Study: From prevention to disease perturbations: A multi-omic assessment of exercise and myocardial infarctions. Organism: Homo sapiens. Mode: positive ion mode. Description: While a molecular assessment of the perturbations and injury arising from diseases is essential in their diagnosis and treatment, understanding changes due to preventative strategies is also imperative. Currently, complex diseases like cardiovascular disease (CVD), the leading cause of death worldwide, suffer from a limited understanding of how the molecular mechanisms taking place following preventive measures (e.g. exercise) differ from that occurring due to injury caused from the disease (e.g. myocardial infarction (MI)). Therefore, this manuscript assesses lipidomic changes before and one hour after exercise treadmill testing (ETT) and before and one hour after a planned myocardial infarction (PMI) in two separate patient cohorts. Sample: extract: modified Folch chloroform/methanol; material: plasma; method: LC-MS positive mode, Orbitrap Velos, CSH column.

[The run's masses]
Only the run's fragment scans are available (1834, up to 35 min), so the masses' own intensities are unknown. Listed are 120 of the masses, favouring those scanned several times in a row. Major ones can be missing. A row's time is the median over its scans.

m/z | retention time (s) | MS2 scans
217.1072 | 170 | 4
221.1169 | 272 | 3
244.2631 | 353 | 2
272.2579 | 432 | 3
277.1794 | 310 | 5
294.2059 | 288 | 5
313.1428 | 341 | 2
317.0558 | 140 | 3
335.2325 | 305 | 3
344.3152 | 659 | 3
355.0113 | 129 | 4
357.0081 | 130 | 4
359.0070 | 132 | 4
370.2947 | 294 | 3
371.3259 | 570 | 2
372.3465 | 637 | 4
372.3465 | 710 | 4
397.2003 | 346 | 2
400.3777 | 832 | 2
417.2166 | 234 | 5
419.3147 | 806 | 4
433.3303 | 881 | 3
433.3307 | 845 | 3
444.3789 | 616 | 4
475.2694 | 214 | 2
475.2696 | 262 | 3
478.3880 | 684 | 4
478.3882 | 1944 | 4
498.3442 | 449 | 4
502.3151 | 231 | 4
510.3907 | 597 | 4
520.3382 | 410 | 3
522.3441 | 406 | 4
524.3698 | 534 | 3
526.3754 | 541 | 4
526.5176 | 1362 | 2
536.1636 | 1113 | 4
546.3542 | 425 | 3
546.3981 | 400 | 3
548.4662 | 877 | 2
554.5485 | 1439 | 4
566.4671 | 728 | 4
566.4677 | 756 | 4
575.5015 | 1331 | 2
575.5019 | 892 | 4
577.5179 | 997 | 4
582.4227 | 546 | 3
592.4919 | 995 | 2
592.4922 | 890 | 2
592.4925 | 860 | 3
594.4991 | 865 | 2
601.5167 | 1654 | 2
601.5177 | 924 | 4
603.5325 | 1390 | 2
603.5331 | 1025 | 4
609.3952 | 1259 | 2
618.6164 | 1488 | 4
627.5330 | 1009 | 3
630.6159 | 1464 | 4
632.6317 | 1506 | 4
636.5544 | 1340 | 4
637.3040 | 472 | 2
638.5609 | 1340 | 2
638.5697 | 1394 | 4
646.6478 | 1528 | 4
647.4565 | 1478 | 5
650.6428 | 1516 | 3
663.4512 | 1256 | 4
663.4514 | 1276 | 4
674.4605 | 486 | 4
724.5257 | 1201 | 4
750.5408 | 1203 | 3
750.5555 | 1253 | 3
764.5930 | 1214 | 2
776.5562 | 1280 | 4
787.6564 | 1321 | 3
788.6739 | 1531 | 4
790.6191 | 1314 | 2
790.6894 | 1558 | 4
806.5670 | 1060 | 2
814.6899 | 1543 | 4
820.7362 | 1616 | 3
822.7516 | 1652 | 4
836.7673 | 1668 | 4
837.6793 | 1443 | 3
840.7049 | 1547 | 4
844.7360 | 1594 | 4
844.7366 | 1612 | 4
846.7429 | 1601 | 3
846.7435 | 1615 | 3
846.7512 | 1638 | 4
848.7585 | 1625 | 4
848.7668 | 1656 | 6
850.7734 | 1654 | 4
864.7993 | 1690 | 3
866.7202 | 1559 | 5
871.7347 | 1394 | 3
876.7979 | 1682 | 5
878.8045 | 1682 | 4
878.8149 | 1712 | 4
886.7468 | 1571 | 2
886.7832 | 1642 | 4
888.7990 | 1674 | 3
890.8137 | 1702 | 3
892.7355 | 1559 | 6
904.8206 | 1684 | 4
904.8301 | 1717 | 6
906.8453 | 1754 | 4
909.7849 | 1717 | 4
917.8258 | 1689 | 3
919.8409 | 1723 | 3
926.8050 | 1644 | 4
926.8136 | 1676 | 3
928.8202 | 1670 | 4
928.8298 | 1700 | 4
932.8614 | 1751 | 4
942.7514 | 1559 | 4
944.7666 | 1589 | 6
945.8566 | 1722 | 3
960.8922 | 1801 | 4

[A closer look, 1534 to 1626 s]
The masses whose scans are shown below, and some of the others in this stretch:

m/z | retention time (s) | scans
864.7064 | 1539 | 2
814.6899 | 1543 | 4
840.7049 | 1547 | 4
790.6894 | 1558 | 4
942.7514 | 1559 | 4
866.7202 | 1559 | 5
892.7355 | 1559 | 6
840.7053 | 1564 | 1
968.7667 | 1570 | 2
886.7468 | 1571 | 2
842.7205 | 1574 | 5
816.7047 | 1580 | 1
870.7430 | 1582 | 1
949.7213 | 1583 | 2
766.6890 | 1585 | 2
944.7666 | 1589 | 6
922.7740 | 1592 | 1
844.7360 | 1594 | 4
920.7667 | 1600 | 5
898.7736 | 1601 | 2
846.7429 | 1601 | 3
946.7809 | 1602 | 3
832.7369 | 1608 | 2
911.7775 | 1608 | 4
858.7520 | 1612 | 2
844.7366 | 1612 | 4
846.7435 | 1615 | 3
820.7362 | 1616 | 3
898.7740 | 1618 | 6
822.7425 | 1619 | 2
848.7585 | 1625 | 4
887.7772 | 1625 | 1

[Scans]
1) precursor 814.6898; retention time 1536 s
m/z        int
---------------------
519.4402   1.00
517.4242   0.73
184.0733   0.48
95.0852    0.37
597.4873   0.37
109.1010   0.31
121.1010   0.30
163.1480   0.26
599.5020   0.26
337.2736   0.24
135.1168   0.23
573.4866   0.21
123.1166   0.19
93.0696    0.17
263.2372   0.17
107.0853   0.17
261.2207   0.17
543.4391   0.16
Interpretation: Lipid: TG 48:5 (C51H88O6, [M+NH4]+).
Assigned peaks:
  599.5020 = C39H67O4+
  597.4873 = C39H65O4+
  573.4866 = C37H65O4+
  543.4391 = C35H59O4+
  519.4402 = C33H59O4+
  517.4242 = C33H57O4+
  337.2736 = C21H37O3+
  263.2372 = C18H31O+
  261.2207 = C18H29O+
  163.1480 = C12H19+
  135.1168 = C10H15+
  123.1166 = C9H15+
  121.1010 = C9H13+
  109.1010 = C8H13+
  107.0853 = C8H11+
  95.0852 = C7H11+
  93.0696 = C7H9+

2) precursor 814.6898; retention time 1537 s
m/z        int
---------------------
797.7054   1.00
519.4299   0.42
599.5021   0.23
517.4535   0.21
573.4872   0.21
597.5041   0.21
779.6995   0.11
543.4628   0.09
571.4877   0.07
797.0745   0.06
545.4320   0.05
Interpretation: The ion is C51H92NO6+.

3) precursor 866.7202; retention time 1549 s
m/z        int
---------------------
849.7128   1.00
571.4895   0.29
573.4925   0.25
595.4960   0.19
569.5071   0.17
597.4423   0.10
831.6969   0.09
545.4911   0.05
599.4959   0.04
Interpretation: Best ion formula, uncertain: C55H96NO6+.

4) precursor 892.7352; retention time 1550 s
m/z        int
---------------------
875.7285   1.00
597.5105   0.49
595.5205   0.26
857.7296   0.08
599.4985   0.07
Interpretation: Best ion formula, uncertain: C57H98NO6+.

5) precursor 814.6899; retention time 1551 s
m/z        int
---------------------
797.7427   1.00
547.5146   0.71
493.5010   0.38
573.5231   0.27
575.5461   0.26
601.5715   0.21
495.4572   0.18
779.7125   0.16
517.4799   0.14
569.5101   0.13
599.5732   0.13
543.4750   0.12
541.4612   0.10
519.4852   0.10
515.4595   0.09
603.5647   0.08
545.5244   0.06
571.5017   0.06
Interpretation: Best ion formula, uncertain: C51H92NO6+.

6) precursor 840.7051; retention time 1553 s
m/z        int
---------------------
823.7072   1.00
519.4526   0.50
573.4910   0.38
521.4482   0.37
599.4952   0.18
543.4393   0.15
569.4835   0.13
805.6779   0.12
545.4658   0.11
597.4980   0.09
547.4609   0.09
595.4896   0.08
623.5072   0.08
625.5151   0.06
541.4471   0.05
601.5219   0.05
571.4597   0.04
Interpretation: Best ion formula, uncertain: C53H94NO6+.

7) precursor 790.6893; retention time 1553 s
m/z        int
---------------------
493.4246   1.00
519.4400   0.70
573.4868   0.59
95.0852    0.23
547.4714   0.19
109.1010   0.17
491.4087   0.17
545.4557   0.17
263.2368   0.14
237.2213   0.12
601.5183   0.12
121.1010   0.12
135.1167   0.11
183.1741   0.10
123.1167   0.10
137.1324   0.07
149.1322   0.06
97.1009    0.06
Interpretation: Level 3: TG 46:3 | C49H88O6 | [M+NH4]+.
Assigned peaks:
  601.5183 = C39H69O4+
  573.4868 = C37H65O4+
  547.4714 = C35H63O4+
  545.4557 = C35H61O4+
  519.4400 = C33H59O4+
  493.4246 = C31H57O4+
  491.4087 = C31H55O4+
  263.2368 = C18H31O+
  237.2213 = C16H29O+
  183.1741 = C12H23O+
  149.1322 = C11H17+
  137.1324 = C10H17+
  135.1167 = C10H15+
  123.1167 = C9H15+
  121.1010 = C9H13+
  109.1010 = C8H13+
  97.1009 = C7H13+
  95.0852 = C7H11+

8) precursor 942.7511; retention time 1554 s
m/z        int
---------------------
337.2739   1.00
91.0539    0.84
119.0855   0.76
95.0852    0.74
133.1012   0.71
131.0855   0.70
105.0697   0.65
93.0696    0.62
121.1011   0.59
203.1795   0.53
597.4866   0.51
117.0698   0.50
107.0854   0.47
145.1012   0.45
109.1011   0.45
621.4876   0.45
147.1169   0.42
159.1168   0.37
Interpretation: [M+NH4]+ of TG 58:11, C61H96O6 (rule-based lipid annotation).
Assigned peaks:
  621.4876 = C41H65O4+
  597.4866 = C39H65O4+
  337.2739 = C21H37O3+
  203.1795 = C15H23+
  159.1168 = C12H15+
  147.1169 = C11H15+
  145.1012 = C11H13+
  133.1012 = C10H13+
  131.0855 = C10H11+
  121.1011 = C9H13+
  119.0855 = C9H11+
  117.0698 = C9H9+
  109.1011 = C8H13+
  107.0854 = C8H11+
  105.0697 = C8H9+
  95.0852 = C7H11+
  93.0696 = C7H9+
  91.0539 = C7H7+

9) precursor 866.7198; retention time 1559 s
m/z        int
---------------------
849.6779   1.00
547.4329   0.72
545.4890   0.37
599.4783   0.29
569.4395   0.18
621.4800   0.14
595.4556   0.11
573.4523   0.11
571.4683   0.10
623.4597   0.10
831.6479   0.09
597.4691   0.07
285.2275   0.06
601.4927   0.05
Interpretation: Best ion formula, uncertain: C55H96NO6+.

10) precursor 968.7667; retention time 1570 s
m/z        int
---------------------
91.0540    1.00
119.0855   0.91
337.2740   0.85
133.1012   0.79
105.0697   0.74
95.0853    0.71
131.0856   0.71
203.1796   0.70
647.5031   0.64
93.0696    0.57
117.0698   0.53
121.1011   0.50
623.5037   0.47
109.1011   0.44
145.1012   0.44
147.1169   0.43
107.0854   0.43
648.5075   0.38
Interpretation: triacylglycerol; TG 60:12; C63H98O6; [M+NH4]+. Sum composition; the individual chains are not resolved.
Assigned peaks:
  647.5031 = C43H67O4+
  623.5037 = C41H67O4+
  337.2740 = C21H37O3+
  203.1796 = C15H23+
  147.1169 = C11H15+
  145.1012 = C11H13+
  133.1012 = C10H13+
  131.0856 = C10H11+
  121.1011 = C9H13+
  119.0855 = C9H11+
  117.0698 = C9H9+
  109.1011 = C8H13+
  107.0854 = C8H11+
  105.0697 = C8H9+
  95.0853 = C7H11+
  93.0696 = C7H9+
  91.0540 = C7H7+

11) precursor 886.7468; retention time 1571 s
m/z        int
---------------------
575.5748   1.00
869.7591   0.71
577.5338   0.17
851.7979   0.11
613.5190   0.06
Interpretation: Ion C55H100NO7+, likely [M+NH4]+ of C55H96O7; structure open. A better scan would help confirm this. Estimated probability 0.83.
Assigned peaks:
  613.5190 = C40H69O4+
  577.5338 = C41H69O+
  575.5748 = C39H75O2+

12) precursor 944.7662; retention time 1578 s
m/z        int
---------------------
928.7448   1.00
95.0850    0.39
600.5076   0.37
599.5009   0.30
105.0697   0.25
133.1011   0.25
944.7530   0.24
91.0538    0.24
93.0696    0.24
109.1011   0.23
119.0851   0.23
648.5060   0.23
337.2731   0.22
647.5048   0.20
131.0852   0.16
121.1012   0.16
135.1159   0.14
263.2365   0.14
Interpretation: Level 3: TG 58:10 | C61H98O6 | [M+NH4]+.
Assigned peaks:
  647.5048 = C43H67O4+
  599.5009 = C39H67O4+
  337.2731 = C21H37O3+
  263.2365 = C18H31O+
  135.1159 = C10H15+
  133.1011 = C10H13+
  131.0852 = C10H11+
  121.1012 = C9H13+
  119.0851 = C9H11+
  109.1011 = C8H13+
  105.0697 = C8H9+
  95.0850 = C7H11+
  93.0696 = C7H9+
  91.0538 = C7H7+

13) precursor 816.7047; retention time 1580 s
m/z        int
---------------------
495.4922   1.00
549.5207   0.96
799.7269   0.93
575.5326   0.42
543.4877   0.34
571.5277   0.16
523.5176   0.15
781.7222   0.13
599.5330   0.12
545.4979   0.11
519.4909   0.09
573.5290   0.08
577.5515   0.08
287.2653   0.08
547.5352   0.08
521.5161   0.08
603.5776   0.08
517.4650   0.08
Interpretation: The ion is C51H94NO6+. A better scan would help confirm this.

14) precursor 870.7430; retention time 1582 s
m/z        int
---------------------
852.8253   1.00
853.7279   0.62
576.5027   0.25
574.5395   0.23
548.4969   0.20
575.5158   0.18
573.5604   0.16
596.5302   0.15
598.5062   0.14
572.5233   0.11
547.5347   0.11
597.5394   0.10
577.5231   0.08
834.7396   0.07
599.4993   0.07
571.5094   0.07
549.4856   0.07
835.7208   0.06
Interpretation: Best ion formula, uncertain: C55H98NO6+. The selected precursor is its M+2 isotope peak.

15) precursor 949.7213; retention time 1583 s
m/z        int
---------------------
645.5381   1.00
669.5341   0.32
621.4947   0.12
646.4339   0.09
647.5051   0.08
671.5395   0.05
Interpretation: Best ion formula, uncertain: C61H98NaO6+.
Assigned peaks:
  647.5051 = C43H67O4+

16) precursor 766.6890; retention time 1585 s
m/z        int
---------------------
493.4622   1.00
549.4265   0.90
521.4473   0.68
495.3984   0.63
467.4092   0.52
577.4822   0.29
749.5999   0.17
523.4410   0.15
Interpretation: Ion C47H92NO6+, likely [M+NH4]+ of C47H88O6; structure open.

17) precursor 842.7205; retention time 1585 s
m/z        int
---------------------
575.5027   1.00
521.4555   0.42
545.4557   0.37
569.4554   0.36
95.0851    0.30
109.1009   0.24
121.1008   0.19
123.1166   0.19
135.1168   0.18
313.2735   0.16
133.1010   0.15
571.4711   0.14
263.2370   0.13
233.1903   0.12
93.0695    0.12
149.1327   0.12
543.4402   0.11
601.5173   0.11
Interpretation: Lipid: TG 50:5 (C53H92O6, [M+NH4]+). Only the total of carbons and double bonds is known.
Assigned peaks:
  601.5173 = C39H69O4+
  575.5027 = C37H67O4+
  571.4711 = C37H63O4+
  569.4554 = C37H61O4+
  545.4557 = C35H61O4+
  543.4402 = C35H59O4+
  521.4555 = C33H61O4+
  313.2735 = C19H37O3+
  263.2370 = C18H31O+
  233.1903 = C16H25O+
  149.1327 = C11H17+
  135.1168 = C10H15+
  133.1010 = C10H13+
  123.1166 = C9H15+
  121.1008 = C9H13+
  109.1009 = C8H13+
  95.0851 = C7H11+
  93.0695 = C7H9+

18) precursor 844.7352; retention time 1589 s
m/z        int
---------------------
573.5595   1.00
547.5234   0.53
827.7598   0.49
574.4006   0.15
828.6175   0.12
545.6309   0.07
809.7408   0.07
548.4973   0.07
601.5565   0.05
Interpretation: The ion is C53H98NO6+. A better scan would help confirm this. Much of the strong signal is not assigned to this ion.

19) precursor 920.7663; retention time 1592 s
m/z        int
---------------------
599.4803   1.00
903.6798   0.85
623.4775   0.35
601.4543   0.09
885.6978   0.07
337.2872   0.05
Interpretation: The ion is C59H102NO6+. A better scan would help confirm this. Much of the strong signal is not assigned to this ion.

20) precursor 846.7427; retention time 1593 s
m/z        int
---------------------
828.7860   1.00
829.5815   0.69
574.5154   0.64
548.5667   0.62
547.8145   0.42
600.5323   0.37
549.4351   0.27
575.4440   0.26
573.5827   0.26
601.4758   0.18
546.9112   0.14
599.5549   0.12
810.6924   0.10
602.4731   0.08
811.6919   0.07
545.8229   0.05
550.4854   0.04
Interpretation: Best ion formula, uncertain: C53H98NO6+. The selected precursor is its M+2 isotope peak.

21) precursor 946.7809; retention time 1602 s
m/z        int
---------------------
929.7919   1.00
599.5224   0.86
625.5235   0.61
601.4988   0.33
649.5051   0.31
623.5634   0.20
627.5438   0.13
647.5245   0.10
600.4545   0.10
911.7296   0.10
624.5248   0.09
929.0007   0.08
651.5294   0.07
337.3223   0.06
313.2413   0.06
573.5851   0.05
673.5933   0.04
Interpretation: Best ion formula, uncertain: C61H104NO6+. Estimated probability 0.76.
Assigned peaks:
  673.5933 = C47H77O2+
  649.5051 = C42H67NO4+•
  647.5245 = C40H71O6+
  625.5235 = C44H67NO+•
  623.5634 = C42H73NO2+•
  601.4988 = C42H65O2+
  600.4545 = C41H60O3+•
  599.5224 = C36H71O6+

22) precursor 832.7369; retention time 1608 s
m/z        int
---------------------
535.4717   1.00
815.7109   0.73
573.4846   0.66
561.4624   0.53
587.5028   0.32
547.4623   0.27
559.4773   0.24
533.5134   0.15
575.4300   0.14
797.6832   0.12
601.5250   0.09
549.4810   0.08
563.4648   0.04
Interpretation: Ion C52H98NO6+, likely [M+NH4]+ of C52H94O6; structure open.

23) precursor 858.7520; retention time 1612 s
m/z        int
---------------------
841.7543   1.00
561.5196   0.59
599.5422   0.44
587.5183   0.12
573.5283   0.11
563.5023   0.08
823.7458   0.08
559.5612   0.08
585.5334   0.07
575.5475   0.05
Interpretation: The ion is C54H100NO6+. A better scan would help confirm this.

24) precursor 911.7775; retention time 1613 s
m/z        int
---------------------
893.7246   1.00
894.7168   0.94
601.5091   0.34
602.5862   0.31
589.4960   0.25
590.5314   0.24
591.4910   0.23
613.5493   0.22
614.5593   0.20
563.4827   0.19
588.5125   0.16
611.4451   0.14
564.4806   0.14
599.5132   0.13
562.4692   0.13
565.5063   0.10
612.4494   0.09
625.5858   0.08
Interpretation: Best ion formula, uncertain: C57H103N2O6+. Another ion of the same compound would help confirm this.

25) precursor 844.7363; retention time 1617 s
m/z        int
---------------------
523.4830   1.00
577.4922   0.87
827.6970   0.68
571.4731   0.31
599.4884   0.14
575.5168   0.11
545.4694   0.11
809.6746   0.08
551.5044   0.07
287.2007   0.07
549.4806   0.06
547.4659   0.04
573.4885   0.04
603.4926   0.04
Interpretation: Best ion formula, uncertain: C53H98NO6+.

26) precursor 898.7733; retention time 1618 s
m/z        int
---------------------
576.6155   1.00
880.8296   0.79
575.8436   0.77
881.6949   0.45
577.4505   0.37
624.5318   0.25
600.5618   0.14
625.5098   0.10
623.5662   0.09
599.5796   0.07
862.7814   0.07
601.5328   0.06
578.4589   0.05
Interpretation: Best ion formula, uncertain: C57H102NO6+. The selected precursor is its M+2 isotope peak.

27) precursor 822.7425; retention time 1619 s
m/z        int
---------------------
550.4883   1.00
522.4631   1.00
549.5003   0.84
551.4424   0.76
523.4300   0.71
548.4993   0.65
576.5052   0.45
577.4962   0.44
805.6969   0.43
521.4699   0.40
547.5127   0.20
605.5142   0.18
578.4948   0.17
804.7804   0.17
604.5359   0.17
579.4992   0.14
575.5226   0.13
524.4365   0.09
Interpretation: Best ion formula, uncertain: C51H98NO6+. The selected precursor is its M+2 isotope peak.

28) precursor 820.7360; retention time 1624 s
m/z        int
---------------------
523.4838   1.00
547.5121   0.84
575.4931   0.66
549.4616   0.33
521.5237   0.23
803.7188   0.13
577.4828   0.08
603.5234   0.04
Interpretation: The ion is C51H98NO6+.

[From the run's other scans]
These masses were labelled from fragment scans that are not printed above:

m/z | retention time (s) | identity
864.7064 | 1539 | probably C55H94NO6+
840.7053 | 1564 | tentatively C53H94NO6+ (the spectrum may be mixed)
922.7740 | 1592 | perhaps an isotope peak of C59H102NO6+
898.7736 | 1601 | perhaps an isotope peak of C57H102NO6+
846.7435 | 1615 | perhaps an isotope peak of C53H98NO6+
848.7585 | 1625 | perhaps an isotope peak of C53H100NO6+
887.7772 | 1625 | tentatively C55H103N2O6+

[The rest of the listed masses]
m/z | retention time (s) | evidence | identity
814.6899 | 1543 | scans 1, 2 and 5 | TG 48:5, C51H88O6 [M+NH4]+
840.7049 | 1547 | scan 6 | tentatively C53H94NO6+
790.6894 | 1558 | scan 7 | TG 46:3, C49H88O6 [M+NH4]+
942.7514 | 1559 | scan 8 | TG 58:11, C61H96O6 [M+NH4]+
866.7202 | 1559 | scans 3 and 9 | tentatively C55H96NO6+
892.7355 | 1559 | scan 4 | tentatively C57H98NO6+
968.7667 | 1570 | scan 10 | TG 60:12, C63H98O6 [M+NH4]+
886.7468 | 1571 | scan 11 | probably C55H96O7 [M+NH4]+
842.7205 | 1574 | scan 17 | TG 50:5, C53H92O6 [M+NH4]+
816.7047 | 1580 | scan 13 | probably C51H94NO6+
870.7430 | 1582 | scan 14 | perhaps an isotope peak of C55H98NO6+
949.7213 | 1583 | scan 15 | tentatively C61H98NaO6+
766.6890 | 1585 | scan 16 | probably C47H88O6 [M+NH4]+
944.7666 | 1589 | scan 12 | TG 58:10, C61H98O6 [M+NH4]+
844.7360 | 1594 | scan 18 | probably C53H98NO6+ (the spectrum may be mixed)
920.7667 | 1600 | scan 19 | probably C59H102NO6+ (the spectrum may be mixed)
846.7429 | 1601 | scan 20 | perhaps an isotope peak of C53H98NO6+
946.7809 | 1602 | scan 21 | tentatively C61H104NO6+
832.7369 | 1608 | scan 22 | probably C52H94O6 [M+NH4]+
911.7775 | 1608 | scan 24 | tentatively C57H103N2O6+
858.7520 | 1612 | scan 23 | probably C54H100NO6+
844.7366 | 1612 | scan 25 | tentatively C53H98NO6+
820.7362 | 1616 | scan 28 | probably C51H98NO6+
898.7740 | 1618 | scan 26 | perhaps an isotope peak of C57H102NO6+
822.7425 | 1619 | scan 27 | perhaps an isotope peak of C51H98NO6+